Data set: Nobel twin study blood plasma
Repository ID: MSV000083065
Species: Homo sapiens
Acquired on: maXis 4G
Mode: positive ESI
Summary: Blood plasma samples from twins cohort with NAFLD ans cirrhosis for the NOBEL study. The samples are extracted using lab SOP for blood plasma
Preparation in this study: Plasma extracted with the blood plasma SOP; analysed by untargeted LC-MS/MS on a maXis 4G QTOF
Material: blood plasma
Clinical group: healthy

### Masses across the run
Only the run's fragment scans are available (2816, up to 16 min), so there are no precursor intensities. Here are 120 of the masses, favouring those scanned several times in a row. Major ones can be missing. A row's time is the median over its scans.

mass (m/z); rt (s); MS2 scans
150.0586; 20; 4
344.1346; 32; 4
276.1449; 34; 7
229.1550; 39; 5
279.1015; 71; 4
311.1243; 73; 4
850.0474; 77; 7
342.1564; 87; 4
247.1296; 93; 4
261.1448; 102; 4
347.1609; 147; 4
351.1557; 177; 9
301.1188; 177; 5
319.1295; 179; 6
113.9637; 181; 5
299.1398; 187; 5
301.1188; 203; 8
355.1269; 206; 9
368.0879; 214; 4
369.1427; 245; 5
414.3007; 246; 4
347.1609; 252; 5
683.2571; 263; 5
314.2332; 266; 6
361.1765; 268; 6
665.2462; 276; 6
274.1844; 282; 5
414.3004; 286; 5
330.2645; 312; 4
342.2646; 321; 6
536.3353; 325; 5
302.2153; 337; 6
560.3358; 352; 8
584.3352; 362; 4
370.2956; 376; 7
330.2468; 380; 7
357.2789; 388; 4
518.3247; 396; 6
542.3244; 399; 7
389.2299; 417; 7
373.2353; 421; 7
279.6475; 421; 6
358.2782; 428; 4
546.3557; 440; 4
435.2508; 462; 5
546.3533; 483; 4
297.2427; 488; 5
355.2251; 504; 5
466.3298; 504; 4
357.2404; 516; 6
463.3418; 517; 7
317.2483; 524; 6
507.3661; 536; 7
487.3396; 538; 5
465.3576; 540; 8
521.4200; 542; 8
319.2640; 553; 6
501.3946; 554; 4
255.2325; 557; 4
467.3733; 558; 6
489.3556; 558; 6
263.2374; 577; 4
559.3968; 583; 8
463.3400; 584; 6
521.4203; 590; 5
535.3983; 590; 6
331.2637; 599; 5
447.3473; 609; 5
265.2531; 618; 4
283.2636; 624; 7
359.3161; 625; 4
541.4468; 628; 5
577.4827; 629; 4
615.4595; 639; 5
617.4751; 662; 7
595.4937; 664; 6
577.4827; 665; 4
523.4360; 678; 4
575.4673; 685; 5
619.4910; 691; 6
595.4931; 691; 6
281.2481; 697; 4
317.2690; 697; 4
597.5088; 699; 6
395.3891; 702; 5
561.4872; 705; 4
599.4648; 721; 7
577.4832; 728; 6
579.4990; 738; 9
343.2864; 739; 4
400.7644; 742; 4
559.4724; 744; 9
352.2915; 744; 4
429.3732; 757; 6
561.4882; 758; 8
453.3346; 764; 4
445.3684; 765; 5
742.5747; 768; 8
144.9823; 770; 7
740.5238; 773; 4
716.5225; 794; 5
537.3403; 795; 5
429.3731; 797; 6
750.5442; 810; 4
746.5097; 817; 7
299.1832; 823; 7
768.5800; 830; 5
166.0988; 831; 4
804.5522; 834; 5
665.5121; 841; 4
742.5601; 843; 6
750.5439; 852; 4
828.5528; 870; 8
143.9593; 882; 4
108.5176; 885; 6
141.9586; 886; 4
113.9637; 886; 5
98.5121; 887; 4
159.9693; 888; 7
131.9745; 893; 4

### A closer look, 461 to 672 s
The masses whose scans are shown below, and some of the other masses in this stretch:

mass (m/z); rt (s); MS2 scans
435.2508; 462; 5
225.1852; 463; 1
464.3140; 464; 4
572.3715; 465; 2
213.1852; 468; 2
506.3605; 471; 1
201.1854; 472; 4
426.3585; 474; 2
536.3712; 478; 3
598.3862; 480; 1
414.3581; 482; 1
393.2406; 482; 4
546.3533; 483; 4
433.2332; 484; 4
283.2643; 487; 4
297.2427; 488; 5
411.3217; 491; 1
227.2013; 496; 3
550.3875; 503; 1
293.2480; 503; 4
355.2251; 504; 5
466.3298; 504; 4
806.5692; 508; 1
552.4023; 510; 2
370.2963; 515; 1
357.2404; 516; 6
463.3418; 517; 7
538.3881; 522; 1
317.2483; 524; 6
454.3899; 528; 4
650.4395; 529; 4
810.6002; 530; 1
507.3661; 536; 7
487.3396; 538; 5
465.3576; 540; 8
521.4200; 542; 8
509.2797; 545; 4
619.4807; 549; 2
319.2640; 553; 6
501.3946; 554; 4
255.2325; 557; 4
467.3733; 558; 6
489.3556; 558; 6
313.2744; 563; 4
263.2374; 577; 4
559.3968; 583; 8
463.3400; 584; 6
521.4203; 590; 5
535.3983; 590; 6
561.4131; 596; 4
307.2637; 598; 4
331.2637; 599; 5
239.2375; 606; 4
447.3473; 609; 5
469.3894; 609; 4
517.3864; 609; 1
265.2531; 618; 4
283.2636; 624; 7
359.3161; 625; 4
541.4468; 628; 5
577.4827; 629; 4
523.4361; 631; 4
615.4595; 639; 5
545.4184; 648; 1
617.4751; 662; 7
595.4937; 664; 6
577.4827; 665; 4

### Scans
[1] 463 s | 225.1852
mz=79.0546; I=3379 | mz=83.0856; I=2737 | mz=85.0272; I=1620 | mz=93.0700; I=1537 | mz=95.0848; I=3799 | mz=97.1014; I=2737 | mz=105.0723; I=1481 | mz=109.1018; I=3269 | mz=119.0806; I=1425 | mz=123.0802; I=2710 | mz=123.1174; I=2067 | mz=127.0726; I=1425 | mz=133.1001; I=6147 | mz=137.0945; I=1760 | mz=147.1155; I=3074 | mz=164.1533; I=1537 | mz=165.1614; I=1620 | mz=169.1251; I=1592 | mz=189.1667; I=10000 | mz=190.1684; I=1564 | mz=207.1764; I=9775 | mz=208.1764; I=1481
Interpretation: Ion formula C14H25O2+; adduct and structure open. This scan alone may not settle the call.

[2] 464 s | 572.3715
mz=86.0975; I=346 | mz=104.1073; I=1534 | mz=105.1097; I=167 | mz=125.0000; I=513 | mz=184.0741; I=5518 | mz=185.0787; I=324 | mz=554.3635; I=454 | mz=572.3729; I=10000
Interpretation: LPC 22:4, C30H54NO7P, [M+H]+; lysophosphatidylcholine by its class-specific fragments. The chain is known only by its carbons and double bonds.
Peak assignments: 572.3729 C30H55NO7P+ (precursor); 184.0741 C5H15NO4P+; 125.0000 C2H6O4P+; 104.1073 C5H14NO+

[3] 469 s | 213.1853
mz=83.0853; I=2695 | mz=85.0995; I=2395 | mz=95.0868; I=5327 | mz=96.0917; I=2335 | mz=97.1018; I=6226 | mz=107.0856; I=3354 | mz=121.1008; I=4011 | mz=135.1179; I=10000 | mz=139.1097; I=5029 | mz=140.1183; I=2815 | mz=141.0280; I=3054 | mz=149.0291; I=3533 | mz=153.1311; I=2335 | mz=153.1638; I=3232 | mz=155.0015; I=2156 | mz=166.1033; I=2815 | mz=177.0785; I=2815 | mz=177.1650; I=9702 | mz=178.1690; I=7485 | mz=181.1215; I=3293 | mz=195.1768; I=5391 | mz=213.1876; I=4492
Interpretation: Ion formula C13H25O2+; adduct and structure open.

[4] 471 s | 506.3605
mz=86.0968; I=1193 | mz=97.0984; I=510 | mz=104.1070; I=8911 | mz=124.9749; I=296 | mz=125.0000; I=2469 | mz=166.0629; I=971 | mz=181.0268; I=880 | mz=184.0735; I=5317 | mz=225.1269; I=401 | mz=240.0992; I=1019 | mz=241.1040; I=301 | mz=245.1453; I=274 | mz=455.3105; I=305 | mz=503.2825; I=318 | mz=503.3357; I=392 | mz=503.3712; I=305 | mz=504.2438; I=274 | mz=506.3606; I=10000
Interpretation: Lipid LPC O-18:2 (C26H52NO6P, [M+H]+); chains and positions are not fixed.
Peak assignments: 506.3606 C26H53NO6P+ (precursor); 240.0992 C8H19NO5P+; 225.1269 C16H17O+; 184.0735 C5H15NO4P+; 181.0268 C5H10O5P+; 166.0629 C5H13NO3P+; 125.0000 C2H6O4P+; 104.1070 C5H14NO+; 86.0968 C5H12N+

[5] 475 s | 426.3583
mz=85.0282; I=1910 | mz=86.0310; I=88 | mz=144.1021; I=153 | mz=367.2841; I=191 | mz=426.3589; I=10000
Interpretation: Ion formula C25H48NO4+; adduct and structure open. Likely class: Fatty Acyls.
Peak assignments: 426.3589 C25H48NO4+ (precursor); 367.2841 C22H39O4+ (C3H9N lost); 144.1021 C7H14NO2+; 85.0282 C4H5O2+

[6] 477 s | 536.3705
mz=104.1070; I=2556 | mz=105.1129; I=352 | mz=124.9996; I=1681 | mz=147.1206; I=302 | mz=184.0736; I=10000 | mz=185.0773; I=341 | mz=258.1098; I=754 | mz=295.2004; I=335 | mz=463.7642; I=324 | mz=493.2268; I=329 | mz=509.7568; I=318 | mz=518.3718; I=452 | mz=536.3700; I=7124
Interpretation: LPC 19:1, C27H54NO7P, [M+H]+; lysophosphatidylcholine by its class-specific fragments.
Peak assignments: 536.3700 C27H55NO7P+ (precursor); 258.1098 C8H21NO6P+; 184.0736 C5H15NO4P+; 124.9996 C2H6O4P+; 104.1070 C5H14NO+

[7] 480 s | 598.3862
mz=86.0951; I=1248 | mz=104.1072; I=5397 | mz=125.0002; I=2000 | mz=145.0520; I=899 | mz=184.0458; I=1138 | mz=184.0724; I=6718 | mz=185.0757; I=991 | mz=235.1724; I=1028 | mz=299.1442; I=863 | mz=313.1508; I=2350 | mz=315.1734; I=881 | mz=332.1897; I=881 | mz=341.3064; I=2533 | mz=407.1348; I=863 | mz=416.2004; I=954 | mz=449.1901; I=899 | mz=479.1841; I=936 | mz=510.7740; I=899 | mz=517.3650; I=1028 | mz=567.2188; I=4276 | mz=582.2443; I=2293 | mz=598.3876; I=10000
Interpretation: lysophosphatidylcholine; LPC 24:5; C32H56NO7P; [M+H]+.
Peak assignments: 598.3876 C32H57NO7P+ (precursor); 517.3650 C28H54O6P+ (C4H3NO lost); 341.3064 C21H41O3+; 315.1734 C23H23O+; 299.1442 C22H19O+; 184.0724 C5H15NO4P+; 145.0520 C9H7NO+•; 125.0002 C2H6O4P+; 104.1072 C5H14NO+

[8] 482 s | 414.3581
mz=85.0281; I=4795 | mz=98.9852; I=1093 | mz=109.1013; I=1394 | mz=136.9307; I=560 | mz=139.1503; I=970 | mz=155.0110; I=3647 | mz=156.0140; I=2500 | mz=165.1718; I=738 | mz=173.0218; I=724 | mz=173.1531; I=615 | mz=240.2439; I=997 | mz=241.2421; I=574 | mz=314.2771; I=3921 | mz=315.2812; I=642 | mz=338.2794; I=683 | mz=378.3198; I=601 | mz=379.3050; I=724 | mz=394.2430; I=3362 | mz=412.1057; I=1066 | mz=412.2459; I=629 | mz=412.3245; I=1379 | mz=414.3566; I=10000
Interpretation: Ion formula C24H48NO4+; adduct and structure open. Some main peaks are unassigned, so the spectrum may be mixed.

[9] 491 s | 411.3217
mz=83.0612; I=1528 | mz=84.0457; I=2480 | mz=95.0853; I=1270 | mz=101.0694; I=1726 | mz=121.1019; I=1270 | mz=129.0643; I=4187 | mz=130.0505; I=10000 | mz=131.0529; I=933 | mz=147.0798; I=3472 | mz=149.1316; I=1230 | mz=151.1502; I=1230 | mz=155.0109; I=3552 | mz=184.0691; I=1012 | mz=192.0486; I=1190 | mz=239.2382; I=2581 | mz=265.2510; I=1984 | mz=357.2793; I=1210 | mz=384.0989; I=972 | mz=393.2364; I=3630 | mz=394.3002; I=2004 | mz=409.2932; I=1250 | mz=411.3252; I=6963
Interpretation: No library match. No formula scored well. By mass alone: 130.0505 C5H8NO3+, 95.0853 C7H11+.

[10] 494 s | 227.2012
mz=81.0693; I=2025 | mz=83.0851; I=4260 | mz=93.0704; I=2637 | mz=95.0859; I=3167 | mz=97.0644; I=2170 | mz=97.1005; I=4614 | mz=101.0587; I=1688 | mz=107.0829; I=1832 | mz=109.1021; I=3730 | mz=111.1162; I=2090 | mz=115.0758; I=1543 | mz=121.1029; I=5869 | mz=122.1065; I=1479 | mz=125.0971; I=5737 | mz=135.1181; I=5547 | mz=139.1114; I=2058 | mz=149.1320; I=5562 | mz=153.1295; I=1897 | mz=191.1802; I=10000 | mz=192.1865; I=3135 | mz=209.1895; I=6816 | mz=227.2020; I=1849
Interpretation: Ion formula C14H27O2+; adduct and structure open.
Peak assignments: 227.2020 C14H27O2+ (precursor); 209.1895 C14H25O+ (H2O lost); 191.1802 C14H23+ (2 H2O lost); 149.1320 C11H17+; 139.1114 C9H15O+ (C5H12O lost); 125.0971 C8H13O+; 115.0758 C6H11O2+; 111.1162 C8H15+; 109.1021 C8H13+; 97.1005 C7H13+; 97.0644 C6H9O+; 95.0859 C7H11+; 93.0704 C7H9+; 83.0851 C6H11+; 81.0693 C6H9+

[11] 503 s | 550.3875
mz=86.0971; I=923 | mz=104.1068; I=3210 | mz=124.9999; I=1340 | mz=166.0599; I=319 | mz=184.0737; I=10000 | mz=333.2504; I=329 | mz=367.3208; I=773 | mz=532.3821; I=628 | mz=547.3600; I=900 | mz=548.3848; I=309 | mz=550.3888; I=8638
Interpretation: Fragments are those of a lysophosphatidylcholine. Mass fits LPC 20:1, C28H56NO7P, as [M+H]+.
Peak assignments: 550.3888 C28H57NO7P+ (precursor); 367.3208 C23H43O3+; 184.0737 C5H15NO4P+; 124.9999 C2H6O4P+; 104.1068 C5H14NO+; 86.0971 C5H12N+

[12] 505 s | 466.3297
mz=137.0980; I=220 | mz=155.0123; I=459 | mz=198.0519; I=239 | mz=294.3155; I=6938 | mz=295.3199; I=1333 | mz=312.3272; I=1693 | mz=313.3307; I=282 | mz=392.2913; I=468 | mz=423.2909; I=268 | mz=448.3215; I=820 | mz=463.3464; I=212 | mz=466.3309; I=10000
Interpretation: Ion C23H49NO6P+, likely [M+H]+ of C23H48NO6P; structure open. Likely class: Glycerophospholipids.
Peak assignments: 466.3309 C23H49NO6P+ (precursor); 392.2913 C20H43NO4P+ (C3H6O2 lost); 312.3272 C20H42NO+; 294.3155 C20H40N+
Possible structures for C23H48NO6P [M+H]+ (probability): CCCCCCCCC=CCCCCCCCCNCCOP(=O)(O)OCC(O)CO (in silico) 9%; something else 91%

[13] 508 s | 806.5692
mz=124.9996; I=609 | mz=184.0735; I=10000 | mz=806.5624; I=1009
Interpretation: PC 38:6, C46H80NO8P, [M+H]+; phosphatidylcholine by its class-specific fragments.
Peak assignments: 806.5624 C46H81NO8P+ (precursor); 184.0735 C5H15NO4P+; 124.9996 C2H6O4P+

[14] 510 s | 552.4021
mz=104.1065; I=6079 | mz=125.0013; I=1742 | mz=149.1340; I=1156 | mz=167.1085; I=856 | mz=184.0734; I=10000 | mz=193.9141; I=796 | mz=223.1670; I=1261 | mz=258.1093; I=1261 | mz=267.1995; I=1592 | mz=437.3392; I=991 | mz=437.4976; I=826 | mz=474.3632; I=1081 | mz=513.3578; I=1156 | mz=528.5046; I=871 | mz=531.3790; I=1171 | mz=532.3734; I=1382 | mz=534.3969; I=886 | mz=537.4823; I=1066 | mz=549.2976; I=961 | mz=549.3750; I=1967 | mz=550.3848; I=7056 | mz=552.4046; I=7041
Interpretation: Fragments are those of a lysophosphatidylcholine. Mass fits LPC 20:0, C28H58NO7P, as [M+H]+.
Peak assignments: 552.4046 C28H59NO7P+ (precursor); 437.3392 C23H50O5P+; 258.1093 C8H21NO6P+; 184.0734 C5H15NO4P+; 104.1065 C5H14NO+

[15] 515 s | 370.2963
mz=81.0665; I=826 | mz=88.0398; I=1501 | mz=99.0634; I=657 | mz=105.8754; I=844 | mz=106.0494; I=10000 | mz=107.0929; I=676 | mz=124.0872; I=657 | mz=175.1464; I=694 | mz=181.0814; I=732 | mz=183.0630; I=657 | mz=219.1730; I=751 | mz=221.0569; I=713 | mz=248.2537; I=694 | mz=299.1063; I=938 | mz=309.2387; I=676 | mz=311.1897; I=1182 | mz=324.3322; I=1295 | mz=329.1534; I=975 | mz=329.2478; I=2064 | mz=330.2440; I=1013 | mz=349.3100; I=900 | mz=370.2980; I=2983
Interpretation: Ion formula C21H40NO4+; adduct and structure open.
Peak assignments: 370.2980 C21H40NO4+ (precursor); 106.0494 C3H8NO3+; 88.0398 C3H6NO2+

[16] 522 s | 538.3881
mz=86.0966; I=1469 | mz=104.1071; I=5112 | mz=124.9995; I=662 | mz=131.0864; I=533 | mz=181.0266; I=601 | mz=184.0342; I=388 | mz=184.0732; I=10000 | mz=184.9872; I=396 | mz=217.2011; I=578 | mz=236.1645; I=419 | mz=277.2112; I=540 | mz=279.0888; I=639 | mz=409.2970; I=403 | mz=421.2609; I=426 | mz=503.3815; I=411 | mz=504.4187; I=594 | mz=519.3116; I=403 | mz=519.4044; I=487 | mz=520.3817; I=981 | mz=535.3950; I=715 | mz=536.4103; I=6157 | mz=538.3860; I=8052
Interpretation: Lipid: LPC 19:0 (C27H56NO7P, [M+H]+).
Peak assignments: 538.3860 C27H57NO7P+ (precursor); 236.1645 C14H22NO2+; 184.0732 C5H15NO4P+; 181.0266 C5H10O5P+; 131.0864 C10H11+; 124.9995 C2H6O4P+; 104.1071 C5H14NO+; 86.0966 C5H12N+

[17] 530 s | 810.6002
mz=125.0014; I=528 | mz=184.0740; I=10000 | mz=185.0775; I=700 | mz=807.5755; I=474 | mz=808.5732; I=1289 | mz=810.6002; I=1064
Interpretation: Lipid: PC 38:4 (C46H84NO8P, [M+H]+).
Peak assignments: 810.6002 C46H85NO8P+ (precursor); 184.0740 C5H15NO4P+

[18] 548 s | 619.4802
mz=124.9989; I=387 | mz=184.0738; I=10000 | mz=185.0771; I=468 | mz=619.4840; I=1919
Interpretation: [M+H]+ of SM 28:1;O2, C33H67N2O6P (rule-based lipid annotation).
Peak assignments: 619.4840 C33H68N2O6P+ (precursor); 184.0738 C5H15NO4P+

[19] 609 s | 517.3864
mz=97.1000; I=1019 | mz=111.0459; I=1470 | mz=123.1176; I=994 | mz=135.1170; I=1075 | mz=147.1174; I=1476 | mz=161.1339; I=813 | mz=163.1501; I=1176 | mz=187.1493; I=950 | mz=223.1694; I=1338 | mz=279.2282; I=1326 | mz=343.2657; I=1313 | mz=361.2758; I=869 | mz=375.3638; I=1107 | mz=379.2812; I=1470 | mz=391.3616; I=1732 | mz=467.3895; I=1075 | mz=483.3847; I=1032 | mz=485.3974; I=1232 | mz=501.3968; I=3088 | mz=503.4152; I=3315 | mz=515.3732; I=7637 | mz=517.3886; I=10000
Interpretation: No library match. No formula scored well. By mass alone: 147.1174 C11H15+, 135.1170 C10H15+.

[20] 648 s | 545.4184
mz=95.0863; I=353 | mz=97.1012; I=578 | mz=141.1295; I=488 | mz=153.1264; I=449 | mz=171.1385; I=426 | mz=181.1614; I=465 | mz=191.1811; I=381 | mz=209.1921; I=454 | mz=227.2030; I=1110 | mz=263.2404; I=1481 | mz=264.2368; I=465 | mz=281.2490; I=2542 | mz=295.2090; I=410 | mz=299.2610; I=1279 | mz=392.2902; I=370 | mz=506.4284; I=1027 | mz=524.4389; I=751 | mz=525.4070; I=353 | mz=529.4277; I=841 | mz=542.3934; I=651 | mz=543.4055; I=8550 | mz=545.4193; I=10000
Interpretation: Ion formula probably C32H58NaO5+. This ion alone may not settle the call.

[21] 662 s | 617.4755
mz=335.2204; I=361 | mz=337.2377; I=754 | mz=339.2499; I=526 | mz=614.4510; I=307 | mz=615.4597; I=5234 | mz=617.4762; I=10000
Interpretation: Ion C36H66NaO6+, likely [M+Na]+ of C36H66O6; structure open.

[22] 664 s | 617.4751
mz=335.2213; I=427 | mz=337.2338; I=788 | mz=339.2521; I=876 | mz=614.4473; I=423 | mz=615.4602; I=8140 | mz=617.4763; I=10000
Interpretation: Ion C36H66NaO6+, likely [M+Na]+ of C36H66O6; structure open.

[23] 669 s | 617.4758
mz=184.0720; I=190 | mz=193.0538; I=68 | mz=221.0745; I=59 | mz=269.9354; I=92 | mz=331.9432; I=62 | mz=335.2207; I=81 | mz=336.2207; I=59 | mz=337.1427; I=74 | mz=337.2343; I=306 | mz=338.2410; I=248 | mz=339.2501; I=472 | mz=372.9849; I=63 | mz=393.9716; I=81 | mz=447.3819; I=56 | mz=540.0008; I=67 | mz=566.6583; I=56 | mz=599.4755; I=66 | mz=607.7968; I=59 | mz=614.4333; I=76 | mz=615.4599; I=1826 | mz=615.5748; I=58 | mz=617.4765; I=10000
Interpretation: Ion formula probably C36H66NaO6+. This scan alone may not settle the call.

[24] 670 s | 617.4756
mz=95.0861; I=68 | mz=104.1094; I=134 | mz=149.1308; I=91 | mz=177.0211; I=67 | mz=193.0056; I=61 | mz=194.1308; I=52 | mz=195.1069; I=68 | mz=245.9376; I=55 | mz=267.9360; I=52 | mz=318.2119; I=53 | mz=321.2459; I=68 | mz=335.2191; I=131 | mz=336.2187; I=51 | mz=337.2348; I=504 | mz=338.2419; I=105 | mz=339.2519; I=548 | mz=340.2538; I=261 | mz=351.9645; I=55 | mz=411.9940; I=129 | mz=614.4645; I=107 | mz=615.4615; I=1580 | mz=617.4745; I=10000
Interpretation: Ion C36H66NaO6+, likely [M+Na]+ of C36H66O6; structure open.

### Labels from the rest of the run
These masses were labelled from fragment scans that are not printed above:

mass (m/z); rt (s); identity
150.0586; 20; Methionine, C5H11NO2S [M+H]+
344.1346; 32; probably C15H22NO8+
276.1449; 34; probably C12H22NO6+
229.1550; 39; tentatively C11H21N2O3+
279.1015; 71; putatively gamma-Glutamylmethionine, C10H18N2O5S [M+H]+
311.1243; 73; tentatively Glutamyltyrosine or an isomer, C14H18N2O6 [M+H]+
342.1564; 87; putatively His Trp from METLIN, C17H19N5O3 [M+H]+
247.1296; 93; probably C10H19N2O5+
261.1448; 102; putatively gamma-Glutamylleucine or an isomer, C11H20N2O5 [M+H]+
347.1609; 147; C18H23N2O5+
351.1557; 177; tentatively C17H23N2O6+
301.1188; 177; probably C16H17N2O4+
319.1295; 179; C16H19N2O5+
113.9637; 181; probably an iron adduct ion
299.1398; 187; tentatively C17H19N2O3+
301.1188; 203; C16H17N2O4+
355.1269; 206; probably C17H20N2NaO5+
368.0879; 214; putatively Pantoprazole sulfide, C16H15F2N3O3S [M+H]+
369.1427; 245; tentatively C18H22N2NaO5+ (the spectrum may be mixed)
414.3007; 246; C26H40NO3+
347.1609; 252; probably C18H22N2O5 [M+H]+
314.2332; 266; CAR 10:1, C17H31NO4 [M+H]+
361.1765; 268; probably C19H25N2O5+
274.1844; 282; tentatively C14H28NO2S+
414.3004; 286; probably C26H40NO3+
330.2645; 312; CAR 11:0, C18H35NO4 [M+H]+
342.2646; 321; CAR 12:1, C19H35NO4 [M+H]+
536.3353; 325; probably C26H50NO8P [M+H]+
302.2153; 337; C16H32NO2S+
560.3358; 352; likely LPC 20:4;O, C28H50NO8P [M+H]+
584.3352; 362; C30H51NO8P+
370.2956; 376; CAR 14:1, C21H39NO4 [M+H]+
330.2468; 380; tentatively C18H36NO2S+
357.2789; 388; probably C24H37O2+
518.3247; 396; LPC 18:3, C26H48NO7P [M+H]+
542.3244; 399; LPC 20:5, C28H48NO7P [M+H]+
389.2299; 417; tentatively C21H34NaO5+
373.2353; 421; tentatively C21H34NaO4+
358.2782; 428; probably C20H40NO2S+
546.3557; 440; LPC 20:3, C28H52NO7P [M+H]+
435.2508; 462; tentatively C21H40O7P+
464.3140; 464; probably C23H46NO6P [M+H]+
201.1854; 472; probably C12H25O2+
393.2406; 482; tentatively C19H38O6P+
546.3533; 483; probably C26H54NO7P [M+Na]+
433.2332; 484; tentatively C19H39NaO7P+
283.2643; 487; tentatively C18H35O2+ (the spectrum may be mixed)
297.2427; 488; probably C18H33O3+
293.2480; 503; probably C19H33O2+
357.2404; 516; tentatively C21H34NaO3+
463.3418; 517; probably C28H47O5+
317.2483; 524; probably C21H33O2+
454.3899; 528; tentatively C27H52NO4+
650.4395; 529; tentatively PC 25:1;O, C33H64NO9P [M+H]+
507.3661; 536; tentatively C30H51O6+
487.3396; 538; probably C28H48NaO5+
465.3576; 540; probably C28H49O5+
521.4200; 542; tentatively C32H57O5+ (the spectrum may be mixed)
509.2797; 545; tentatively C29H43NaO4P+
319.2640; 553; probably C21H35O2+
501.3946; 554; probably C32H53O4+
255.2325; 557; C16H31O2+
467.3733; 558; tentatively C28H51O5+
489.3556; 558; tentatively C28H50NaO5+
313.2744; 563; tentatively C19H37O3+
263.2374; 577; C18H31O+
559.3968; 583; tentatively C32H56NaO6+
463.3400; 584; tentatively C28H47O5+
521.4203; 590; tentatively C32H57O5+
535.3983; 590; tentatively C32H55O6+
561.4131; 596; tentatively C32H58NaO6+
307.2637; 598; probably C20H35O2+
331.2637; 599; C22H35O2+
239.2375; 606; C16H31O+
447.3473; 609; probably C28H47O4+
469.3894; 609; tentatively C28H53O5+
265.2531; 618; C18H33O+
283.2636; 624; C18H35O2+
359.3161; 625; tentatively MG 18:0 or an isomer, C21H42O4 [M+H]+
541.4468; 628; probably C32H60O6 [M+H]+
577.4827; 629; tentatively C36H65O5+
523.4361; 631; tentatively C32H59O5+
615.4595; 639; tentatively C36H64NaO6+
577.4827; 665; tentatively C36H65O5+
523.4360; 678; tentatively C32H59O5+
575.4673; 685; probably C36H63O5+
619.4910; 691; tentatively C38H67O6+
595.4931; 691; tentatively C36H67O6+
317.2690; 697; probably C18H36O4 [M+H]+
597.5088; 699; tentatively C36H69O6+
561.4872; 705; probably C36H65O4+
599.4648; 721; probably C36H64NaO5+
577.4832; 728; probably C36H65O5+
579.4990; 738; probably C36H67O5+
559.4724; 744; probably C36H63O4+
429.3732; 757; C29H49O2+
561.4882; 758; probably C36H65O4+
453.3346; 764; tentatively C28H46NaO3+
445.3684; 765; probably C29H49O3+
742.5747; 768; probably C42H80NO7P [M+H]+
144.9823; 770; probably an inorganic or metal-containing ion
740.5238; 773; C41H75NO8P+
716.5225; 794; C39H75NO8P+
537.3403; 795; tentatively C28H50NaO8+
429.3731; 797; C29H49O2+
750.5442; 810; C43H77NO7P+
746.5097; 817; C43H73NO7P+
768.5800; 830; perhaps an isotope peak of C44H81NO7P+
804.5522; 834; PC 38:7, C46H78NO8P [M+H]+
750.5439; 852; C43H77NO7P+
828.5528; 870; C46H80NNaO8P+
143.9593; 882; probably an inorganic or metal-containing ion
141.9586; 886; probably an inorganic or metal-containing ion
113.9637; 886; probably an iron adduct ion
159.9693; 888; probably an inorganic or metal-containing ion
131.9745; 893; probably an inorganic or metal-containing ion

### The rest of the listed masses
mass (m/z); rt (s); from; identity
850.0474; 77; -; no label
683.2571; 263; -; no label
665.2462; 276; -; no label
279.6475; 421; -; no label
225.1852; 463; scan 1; probably C14H25O2+
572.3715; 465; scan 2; LPC 22:4, C30H54NO7P [M+H]+
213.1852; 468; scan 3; probably C13H25O2+
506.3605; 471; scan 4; LPC O-18:2, C26H52NO6P [M+H]+
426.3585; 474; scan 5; C25H48NO4+
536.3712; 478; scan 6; LPC 19:1, C27H54NO7P [M+H]+
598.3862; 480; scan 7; LPC 24:5, C32H56NO7P [M+H]+
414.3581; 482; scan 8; probably C24H48NO4+ (the spectrum may be mixed)
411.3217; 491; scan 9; no label
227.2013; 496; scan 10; C14H27O2+
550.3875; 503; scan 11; LPC 20:1, C28H56NO7P [M+H]+
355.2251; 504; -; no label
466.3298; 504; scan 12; probably C23H48NO6P [M+H]+
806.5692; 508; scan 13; PC 38:6, C46H80NO8P [M+H]+
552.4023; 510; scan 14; LPC 20:0, C28H58NO7P [M+H]+
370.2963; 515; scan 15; C21H40NO4+
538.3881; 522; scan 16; LPC 19:0, C27H56NO7P [M+H]+
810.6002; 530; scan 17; PC 38:4, C46H84NO8P [M+H]+
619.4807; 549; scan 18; SM 28:1;O2, C33H67N2O6P [M+H]+
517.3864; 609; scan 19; no label
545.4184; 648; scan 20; tentatively C32H58NaO5+
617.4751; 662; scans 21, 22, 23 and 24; probably C36H66O6 [M+Na]+
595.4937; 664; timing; probably [M+H]+ of the molecule that gives 617.4751 (C36H66O6)
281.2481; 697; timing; probably [M+H-2H2O]+ of the molecule that gives 317.2690 (C18H36O4)
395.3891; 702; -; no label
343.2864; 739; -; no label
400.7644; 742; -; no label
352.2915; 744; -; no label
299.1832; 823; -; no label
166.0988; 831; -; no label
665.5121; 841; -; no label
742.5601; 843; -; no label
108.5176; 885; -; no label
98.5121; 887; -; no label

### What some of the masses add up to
- At 662 s, 2 masses probably come from one molecule, C36H66O6: 617.4751 [M+Na]+ and 595.4937 [M+H]+.
- At 697 s, 2 masses probably come from one molecule, C18H36O4: 317.2690 [M+H]+ and 281.2481 [M+H-2H2O]+.